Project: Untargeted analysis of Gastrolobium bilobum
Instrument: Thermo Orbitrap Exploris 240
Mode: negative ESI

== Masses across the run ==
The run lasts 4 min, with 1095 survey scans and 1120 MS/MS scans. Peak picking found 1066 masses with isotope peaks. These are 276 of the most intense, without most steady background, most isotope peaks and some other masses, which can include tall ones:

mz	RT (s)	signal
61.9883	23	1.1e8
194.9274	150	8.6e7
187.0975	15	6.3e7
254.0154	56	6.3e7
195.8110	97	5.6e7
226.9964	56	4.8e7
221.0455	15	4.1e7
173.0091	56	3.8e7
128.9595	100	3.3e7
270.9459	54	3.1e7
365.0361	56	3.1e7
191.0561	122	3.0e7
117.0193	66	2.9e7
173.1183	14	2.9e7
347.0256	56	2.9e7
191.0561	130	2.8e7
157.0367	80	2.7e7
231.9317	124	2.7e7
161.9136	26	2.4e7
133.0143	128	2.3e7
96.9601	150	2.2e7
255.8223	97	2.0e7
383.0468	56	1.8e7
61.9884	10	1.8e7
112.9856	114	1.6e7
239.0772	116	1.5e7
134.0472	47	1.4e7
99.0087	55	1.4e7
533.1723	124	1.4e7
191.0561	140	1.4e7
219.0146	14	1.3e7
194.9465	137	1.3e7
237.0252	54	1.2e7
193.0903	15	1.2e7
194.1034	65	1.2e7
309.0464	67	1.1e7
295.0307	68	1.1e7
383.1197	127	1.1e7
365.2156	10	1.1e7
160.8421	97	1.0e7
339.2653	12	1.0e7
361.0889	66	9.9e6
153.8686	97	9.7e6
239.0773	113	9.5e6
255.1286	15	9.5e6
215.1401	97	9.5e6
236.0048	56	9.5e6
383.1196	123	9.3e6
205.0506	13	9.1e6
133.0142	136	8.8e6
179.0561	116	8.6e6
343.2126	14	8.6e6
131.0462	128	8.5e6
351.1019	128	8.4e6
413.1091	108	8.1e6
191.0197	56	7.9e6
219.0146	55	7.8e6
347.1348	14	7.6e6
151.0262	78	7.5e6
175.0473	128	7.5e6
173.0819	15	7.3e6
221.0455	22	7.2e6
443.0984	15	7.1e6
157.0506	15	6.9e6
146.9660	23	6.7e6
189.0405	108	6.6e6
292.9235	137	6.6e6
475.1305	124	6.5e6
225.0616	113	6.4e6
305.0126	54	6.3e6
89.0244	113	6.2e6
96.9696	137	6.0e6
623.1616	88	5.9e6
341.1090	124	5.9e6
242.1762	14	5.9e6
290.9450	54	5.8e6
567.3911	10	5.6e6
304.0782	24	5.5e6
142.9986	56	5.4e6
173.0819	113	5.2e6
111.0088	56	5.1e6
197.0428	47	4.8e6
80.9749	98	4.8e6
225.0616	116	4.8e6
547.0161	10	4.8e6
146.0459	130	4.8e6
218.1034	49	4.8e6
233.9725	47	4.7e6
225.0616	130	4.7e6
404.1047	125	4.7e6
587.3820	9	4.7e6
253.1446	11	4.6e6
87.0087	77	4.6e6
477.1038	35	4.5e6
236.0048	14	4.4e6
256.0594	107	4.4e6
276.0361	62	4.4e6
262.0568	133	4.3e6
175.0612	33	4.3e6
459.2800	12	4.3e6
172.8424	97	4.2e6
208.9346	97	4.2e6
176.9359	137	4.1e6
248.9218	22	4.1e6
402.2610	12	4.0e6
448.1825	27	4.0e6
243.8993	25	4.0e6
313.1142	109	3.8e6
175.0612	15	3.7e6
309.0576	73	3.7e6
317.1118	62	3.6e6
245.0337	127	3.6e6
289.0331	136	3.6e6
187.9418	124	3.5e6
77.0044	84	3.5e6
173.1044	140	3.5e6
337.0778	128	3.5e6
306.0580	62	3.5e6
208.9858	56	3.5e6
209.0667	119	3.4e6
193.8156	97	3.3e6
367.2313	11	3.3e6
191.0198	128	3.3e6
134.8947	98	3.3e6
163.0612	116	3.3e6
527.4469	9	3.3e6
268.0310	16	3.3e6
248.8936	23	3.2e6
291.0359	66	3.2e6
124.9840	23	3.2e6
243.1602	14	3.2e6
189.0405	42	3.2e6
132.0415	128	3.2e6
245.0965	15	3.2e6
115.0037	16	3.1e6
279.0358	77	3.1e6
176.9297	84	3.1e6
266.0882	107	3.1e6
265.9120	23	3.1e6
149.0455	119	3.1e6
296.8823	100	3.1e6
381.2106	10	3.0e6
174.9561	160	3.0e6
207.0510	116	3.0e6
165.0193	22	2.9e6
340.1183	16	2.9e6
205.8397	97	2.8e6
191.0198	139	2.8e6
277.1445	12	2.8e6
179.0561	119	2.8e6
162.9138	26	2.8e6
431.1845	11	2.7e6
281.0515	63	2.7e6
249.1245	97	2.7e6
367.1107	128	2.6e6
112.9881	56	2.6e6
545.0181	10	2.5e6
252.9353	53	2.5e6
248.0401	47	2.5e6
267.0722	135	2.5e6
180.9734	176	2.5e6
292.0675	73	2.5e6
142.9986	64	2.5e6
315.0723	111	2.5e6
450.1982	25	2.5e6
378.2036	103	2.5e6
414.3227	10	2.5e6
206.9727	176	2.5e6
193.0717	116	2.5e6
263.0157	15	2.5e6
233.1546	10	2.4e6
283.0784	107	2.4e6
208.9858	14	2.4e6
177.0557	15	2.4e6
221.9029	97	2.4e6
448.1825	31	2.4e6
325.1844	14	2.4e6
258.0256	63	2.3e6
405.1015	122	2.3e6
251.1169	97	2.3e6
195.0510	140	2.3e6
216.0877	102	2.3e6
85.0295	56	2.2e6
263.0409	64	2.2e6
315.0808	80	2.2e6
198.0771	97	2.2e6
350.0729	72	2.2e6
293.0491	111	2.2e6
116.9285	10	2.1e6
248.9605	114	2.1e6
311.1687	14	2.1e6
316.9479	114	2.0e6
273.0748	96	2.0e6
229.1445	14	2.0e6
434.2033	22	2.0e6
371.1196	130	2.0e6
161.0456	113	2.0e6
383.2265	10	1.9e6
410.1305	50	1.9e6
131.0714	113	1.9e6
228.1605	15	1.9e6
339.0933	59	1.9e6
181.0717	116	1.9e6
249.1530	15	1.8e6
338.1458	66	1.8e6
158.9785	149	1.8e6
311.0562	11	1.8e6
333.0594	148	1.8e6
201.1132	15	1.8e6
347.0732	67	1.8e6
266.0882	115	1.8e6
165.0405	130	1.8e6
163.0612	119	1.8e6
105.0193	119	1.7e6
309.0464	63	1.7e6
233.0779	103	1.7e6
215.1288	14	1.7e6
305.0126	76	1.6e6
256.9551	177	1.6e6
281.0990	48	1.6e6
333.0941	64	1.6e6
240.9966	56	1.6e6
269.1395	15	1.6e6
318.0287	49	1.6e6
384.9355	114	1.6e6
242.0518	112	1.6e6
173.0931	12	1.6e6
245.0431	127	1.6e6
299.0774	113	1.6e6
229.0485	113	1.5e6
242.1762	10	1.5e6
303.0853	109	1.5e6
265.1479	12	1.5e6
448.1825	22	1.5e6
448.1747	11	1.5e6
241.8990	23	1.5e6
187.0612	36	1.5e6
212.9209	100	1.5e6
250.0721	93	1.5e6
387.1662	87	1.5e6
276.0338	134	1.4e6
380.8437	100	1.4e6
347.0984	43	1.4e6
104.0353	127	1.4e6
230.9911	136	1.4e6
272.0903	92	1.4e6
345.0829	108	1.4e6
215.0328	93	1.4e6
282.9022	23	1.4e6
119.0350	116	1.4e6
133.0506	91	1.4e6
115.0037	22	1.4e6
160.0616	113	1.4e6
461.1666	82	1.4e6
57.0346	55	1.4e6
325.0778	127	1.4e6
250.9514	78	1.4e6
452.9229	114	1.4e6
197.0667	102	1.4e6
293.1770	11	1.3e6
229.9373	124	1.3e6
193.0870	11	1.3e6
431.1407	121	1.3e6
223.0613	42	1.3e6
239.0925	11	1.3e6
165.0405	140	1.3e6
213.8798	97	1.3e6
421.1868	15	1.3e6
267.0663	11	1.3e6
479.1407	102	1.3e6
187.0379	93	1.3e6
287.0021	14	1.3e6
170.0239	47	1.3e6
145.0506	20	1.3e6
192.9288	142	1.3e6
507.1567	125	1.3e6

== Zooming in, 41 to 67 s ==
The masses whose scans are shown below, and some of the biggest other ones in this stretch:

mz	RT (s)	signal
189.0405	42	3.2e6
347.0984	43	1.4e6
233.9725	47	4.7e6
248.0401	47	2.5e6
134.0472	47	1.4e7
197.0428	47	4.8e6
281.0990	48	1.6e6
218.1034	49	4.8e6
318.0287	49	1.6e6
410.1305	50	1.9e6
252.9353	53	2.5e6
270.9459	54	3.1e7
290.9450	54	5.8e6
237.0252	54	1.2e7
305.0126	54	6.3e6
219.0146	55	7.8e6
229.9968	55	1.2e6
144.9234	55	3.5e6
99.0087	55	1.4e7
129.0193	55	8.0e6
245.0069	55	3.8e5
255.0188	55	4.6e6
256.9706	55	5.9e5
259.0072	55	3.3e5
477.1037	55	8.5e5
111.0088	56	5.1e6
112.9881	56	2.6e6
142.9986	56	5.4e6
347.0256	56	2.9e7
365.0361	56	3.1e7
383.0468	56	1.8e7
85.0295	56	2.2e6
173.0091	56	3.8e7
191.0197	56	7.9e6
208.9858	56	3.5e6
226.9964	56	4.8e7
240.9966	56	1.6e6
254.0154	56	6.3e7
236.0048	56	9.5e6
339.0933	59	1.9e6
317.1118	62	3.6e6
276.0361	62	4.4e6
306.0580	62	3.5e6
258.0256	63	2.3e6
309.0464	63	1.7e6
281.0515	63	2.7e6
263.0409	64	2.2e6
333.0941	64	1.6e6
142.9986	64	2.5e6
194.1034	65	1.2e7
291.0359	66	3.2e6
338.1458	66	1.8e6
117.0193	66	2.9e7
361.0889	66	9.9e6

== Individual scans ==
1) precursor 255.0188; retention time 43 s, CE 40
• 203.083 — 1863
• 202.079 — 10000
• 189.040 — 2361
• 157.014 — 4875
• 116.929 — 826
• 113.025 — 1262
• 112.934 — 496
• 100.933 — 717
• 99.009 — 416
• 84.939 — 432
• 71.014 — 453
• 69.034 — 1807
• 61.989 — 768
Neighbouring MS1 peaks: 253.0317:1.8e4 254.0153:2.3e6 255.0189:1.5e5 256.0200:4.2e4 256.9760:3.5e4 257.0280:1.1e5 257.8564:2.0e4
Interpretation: Small ions: 113.025 C5H5O3-, 69.034 C4H5O-.

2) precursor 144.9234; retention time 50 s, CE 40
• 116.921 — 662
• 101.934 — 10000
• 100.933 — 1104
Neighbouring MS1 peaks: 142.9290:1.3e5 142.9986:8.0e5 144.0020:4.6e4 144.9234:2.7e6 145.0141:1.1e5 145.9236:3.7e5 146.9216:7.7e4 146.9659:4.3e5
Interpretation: Likely inorganic or metal-containing ion. Estimated probability 0.80.

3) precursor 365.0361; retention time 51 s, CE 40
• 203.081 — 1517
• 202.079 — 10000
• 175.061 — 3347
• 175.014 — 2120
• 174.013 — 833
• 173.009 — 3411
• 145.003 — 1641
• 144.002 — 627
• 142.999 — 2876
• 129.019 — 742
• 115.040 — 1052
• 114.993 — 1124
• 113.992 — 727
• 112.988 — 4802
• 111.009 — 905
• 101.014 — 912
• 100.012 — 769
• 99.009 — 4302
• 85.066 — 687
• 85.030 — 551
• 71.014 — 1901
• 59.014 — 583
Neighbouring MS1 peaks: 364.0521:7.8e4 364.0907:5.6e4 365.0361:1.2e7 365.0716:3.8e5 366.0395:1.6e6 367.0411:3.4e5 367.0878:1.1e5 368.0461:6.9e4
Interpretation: Ion formula probably C12H13O13-. Another ion of the same compound would help confirm this.

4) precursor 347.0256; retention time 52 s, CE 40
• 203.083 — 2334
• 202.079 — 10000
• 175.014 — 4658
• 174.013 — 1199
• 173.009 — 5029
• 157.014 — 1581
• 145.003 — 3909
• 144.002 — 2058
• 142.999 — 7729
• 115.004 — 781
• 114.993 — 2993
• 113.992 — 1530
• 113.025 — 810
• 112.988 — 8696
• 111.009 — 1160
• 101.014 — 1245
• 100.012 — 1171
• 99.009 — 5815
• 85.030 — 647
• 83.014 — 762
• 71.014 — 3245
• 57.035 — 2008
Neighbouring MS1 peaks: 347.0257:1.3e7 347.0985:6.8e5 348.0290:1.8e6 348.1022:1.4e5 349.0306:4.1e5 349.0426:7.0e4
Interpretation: Ion formula probably C12H11O12-. Estimated probability 0.86.

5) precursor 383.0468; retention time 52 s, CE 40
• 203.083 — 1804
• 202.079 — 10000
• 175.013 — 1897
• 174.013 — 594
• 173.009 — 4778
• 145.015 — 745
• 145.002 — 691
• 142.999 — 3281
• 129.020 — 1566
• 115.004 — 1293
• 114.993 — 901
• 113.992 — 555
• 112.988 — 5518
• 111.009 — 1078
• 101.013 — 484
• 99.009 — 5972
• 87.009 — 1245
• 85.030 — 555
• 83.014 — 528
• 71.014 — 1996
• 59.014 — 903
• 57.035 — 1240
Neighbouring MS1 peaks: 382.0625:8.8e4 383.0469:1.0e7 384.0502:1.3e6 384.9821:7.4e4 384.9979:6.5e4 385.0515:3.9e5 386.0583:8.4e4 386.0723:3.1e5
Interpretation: Ion formula probably C12H15O14-. Estimated probability 0.82.
Chance of each structure for C6H8O7 [2M-H]-: 5-[(1S)-1,2-dihydroxyethyl]-3,4,5-trihydroxyfuran-2-one, O=C1OC(O)(C(O)CO)C(O)=C1O (0.19) | 5-[(1S)-1,2-dihydroxyethyl]-3,3-dihydroxyoxolane-2,4-dione, O=C1OC(C(O)CO)C(=O)C1(O)O (0.15) | 1-(hydroxymethyl)ethane-1,1,2-tricarboxylic acid, O=C(O)CC(CO)(C(=O)O)C(=O)O (0.05) | not listed (0.61)

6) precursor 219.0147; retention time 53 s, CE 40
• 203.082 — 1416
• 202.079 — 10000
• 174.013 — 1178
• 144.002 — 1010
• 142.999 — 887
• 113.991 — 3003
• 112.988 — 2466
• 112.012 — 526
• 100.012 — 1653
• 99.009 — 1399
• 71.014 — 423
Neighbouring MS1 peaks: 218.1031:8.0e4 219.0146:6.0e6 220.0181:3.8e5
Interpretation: Ion formula probably C7H7O8-. Much of the strong signal is not assigned to this ion.

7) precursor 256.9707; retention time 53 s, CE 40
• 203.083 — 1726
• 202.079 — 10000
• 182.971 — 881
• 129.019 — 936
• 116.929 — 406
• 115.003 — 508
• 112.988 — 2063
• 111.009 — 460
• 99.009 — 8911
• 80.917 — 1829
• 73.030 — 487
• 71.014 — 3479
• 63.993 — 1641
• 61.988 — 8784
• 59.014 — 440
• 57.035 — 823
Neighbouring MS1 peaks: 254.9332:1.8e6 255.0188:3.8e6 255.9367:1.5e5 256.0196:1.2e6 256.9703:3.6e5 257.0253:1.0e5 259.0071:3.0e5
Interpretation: Small ions: 115.003 C4H3O4-, 99.009 C4H3O3-, 71.014 C3H3O2-.

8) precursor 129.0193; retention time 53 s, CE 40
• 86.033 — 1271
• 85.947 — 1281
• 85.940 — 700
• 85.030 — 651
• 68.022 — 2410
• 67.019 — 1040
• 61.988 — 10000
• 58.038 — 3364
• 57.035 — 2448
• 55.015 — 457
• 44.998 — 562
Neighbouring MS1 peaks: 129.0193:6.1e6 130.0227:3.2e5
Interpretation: Elutes with scan 5, which has this ion among its fragments, so it may be a piece broken off in the ion source. Without that clue: Peaks explained: 85.030 C4H5O2-, 67.019 C4H3O-, 57.035 C3H5O-. Composition C5H5O4-; not identified further. Much of the strong signal is not assigned to this ion.

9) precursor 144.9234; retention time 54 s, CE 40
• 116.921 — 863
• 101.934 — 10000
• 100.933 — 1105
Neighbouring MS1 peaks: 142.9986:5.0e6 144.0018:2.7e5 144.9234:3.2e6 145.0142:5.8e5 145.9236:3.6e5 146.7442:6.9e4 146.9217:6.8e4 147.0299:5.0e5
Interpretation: Likely inorganic or metal-containing ion. Estimated probability 0.80.

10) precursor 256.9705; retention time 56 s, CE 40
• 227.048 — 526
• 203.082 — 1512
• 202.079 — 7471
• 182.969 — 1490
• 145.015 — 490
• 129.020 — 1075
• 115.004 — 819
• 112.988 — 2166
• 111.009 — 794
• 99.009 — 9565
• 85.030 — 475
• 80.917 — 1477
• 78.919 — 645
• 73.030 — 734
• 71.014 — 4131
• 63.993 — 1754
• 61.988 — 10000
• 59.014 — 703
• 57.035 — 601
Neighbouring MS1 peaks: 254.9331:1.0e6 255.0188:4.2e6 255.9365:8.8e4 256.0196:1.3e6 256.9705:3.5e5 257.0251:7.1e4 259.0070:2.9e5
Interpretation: Precursor loses C2H2O3 to 182.969. Small ions: 115.004 C4H3O4-, 99.009 C4H3O3-, 73.030 C3H5O2-, 71.014 C3H3O2-, 59.014 C2H3O2-.

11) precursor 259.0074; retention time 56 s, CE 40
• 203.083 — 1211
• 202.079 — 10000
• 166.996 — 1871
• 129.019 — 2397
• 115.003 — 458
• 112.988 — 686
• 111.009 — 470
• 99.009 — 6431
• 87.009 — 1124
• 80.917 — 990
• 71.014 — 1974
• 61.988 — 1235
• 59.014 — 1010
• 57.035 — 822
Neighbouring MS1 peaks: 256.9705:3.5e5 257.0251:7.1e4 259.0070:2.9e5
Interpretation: Ion formula probably C7H6F3O7-. Another ion of the same compound would help confirm this. Estimated probability 0.65.

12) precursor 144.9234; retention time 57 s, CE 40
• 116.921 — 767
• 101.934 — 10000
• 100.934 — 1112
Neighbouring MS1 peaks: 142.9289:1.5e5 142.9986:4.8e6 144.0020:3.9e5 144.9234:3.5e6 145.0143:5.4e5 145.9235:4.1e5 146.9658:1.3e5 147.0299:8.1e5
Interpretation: Likely inorganic or metal-containing ion. Estimated probability 0.80.

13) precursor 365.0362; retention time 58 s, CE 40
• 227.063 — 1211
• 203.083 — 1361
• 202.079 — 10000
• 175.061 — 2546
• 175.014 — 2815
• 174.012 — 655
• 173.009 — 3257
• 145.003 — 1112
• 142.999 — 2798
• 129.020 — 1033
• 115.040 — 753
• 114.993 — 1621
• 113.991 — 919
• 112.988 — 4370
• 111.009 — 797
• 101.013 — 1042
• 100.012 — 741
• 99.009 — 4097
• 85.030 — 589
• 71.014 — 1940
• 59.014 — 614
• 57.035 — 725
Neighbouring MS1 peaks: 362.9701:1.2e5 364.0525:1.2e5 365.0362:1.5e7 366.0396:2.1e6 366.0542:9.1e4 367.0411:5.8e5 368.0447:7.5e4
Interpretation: Ion formula probably C12H13O13-. Another ion of the same compound would help confirm this.

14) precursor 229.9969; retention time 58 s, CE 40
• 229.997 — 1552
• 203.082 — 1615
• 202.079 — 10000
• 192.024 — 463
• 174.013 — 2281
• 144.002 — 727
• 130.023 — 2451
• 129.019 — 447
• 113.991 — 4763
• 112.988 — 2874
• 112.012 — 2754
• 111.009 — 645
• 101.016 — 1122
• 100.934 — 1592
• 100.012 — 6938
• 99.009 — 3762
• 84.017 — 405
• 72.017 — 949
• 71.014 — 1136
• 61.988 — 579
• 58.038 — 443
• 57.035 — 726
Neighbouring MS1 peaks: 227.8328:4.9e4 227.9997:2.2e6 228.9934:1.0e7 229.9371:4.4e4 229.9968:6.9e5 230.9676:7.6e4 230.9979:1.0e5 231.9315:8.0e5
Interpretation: Small ions: 111.009 C5H3O3-, 99.009 C4H3O3-, 71.014 C3H3O2-.

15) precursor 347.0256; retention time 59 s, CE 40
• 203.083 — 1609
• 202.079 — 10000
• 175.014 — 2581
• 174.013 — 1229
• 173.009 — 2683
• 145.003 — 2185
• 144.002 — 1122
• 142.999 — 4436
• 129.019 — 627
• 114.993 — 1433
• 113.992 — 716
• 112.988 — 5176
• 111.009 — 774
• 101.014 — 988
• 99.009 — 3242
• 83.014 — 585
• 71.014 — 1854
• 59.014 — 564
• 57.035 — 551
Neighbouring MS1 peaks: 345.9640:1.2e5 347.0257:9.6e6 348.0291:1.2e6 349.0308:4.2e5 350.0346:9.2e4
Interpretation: Comes out with scan 6, and together they fit one molecule, C6H6O6, as [M+HCOO]- there and [2M-H]- here. So this ion is probably C12H11O12-.

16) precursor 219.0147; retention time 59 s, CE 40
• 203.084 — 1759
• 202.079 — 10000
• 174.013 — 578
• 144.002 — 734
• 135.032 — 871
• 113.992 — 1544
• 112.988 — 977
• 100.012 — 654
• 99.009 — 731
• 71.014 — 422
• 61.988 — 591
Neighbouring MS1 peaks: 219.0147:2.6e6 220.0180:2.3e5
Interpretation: Assigned product ions: 112.988 C4HO4-, 99.009 C4H3O3-, 71.014 C3H3O2-. Ion formula probably C7H7O8-. Much of the strong signal is not assigned to this ion.

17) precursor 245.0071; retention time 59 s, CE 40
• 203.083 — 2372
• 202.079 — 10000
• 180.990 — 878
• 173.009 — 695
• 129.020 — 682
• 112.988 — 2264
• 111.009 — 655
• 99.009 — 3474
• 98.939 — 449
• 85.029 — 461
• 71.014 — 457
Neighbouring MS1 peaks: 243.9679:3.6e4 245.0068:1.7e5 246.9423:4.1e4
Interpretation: Ion formula probably C6H10ClO8-. Another ion of the same compound would help confirm this. Much of the strong signal is not assigned to this ion.

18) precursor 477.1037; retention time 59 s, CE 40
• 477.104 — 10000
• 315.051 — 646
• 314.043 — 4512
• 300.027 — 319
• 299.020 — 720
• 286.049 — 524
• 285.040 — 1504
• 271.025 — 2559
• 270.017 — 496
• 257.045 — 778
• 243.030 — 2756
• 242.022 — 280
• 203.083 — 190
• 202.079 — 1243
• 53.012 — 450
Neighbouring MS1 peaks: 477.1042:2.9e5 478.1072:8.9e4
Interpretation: Level 2: Isorhamnetin-3-O-glucoside | C22H22O12 | [M-H]- | COc1cc(-c2oc3cc(O)cc(O)c3c(=O)c2OC2OC(CO)C(O)C(O)C2O)ccc1O Regioisomers cannot be ruled out by MS2. (Phenylpropanoids and polyketides / Flavonoids)

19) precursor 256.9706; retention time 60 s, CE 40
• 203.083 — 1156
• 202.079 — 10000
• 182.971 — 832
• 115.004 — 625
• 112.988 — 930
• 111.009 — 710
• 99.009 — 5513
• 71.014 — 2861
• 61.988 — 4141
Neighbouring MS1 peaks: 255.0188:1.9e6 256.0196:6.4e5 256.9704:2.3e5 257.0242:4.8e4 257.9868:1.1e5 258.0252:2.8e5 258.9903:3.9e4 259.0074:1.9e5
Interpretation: Small ions: 115.004 C4H3O4-, 99.009 C4H3O3-, 71.014 C3H3O2-.

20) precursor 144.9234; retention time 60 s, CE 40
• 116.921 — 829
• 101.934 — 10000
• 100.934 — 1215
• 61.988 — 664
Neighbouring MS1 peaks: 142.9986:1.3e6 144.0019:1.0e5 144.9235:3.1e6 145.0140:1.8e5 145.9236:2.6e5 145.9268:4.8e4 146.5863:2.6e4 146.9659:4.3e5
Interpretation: Likely inorganic or metal-containing ion. Estimated probability 0.80.

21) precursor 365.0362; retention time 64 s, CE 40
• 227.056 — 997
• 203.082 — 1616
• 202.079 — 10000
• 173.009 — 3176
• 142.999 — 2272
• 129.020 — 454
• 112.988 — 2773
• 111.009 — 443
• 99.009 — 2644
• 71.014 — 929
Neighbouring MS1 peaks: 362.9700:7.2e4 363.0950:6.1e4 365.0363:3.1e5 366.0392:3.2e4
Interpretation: Ion formula probably C12H13O13-. Another ion of the same compound would help confirm this. Much of the strong signal is not assigned to this ion.

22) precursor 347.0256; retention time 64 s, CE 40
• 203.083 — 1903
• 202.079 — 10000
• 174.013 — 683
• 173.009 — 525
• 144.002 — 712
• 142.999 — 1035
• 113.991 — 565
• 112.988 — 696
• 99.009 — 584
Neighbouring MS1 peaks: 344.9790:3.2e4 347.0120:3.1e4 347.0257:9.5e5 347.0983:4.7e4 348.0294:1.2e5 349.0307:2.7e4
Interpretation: Appears at about the same time as scan 6, and together they fit one molecule, C6H6O6, as [M+HCOO]- there and [2M-H]- here. So this ion is probably C12H11O12-.

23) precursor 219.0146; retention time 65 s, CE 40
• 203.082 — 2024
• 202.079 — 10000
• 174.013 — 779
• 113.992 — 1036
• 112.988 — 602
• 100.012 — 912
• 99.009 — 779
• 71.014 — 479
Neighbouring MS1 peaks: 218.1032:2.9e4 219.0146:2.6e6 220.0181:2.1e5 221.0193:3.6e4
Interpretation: Assigned product ions: 112.988 C4HO4-, 99.009 C4H3O3-, 71.014 C3H3O2-. Ion formula probably C7H7O8-. Much of the strong signal is not assigned to this ion.

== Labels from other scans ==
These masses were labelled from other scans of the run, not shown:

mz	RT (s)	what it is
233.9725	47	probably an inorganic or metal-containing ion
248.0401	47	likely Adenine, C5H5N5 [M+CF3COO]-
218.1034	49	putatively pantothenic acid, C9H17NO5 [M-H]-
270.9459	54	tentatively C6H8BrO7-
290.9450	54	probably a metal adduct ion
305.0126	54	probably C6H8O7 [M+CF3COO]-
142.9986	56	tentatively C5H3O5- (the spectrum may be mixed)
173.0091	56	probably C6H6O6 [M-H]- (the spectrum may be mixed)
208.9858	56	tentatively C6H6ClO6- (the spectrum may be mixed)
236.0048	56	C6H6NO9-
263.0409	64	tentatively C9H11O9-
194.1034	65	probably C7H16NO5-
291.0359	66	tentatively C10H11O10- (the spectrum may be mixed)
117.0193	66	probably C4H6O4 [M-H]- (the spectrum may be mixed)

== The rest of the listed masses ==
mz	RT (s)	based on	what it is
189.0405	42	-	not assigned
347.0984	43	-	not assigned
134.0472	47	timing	probably [M-H]- of the molecule that gives 248.0401 (likely Adenine)
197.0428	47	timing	probably [M+NO3]- of the molecule that gives 248.0401 (likely Adenine)
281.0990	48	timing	probably [M+NO3]- of the molecule that gives 218.1034 (putatively pantothenic acid)
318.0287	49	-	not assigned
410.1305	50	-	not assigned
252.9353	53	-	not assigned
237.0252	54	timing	probably [M+HCOO]- of the molecule that gives 305.0126 (C6H8O7)
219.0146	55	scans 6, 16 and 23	tentatively C7H7O8- (the spectrum may be mixed)
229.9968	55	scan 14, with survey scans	probably an isotope peak of 226.9964
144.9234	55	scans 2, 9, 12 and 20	probably an inorganic or metal-containing ion
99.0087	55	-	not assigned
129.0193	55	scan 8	probably C5H5O4- (the spectrum may be mixed)
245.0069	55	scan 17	tentatively C6H10ClO8- (the spectrum may be mixed)
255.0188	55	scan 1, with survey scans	probably an isotope peak of 254.0154
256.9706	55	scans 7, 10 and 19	not assigned
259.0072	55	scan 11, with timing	tentatively C7H6F3O7-, though it may just be [M-H+HCOONa]- of the molecule that gives 305.0126 (C6H8O7)
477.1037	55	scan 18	putatively Isorhamnetin-3-O-glucoside or an isomer, C22H22O12 [M-H]-
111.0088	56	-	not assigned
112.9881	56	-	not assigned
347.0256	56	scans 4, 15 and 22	tentatively C12H11O12-
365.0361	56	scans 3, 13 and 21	tentatively C12H13O13-
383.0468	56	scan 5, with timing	probably [2M-H]- of the molecule that gives 305.0126 (C6H8O7)
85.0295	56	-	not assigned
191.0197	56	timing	probably [M-H]- of the molecule that gives 305.0126 (C6H8O7)
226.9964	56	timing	probably [M+Cl]- of the molecule that gives 305.0126 (C6H8O7)
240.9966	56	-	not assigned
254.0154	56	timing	probably [M+NO3]- of the molecule that gives 305.0126 (C6H8O7)
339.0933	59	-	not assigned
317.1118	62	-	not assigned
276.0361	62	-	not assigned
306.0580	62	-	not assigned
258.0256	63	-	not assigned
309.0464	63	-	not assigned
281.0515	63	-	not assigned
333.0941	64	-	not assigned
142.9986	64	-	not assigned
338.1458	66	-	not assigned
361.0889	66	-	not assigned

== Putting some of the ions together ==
- At 47 s, 3 masses probably come from one molecule, likely Adenine (C5H5N5): 248.0401 [M+CF3COO]-, 134.0472 [M-H]- and 197.0428 [M+NO3]-.
- At 49 s, 2 masses probably come from one molecule, putatively pantothenic acid (C9H17NO5): 218.1034 [M-H]- and 281.0990 [M+NO3]-.
- At 54 s, 6 masses probably come from one molecule, C6H8O7: 305.0126 [M+CF3COO]-, 191.0197 [M-H]-, 237.0252 [M+HCOO]-, 226.9964 [M+Cl]-, 254.0154 [M+NO3]- and 383.0468 [2M-H]-.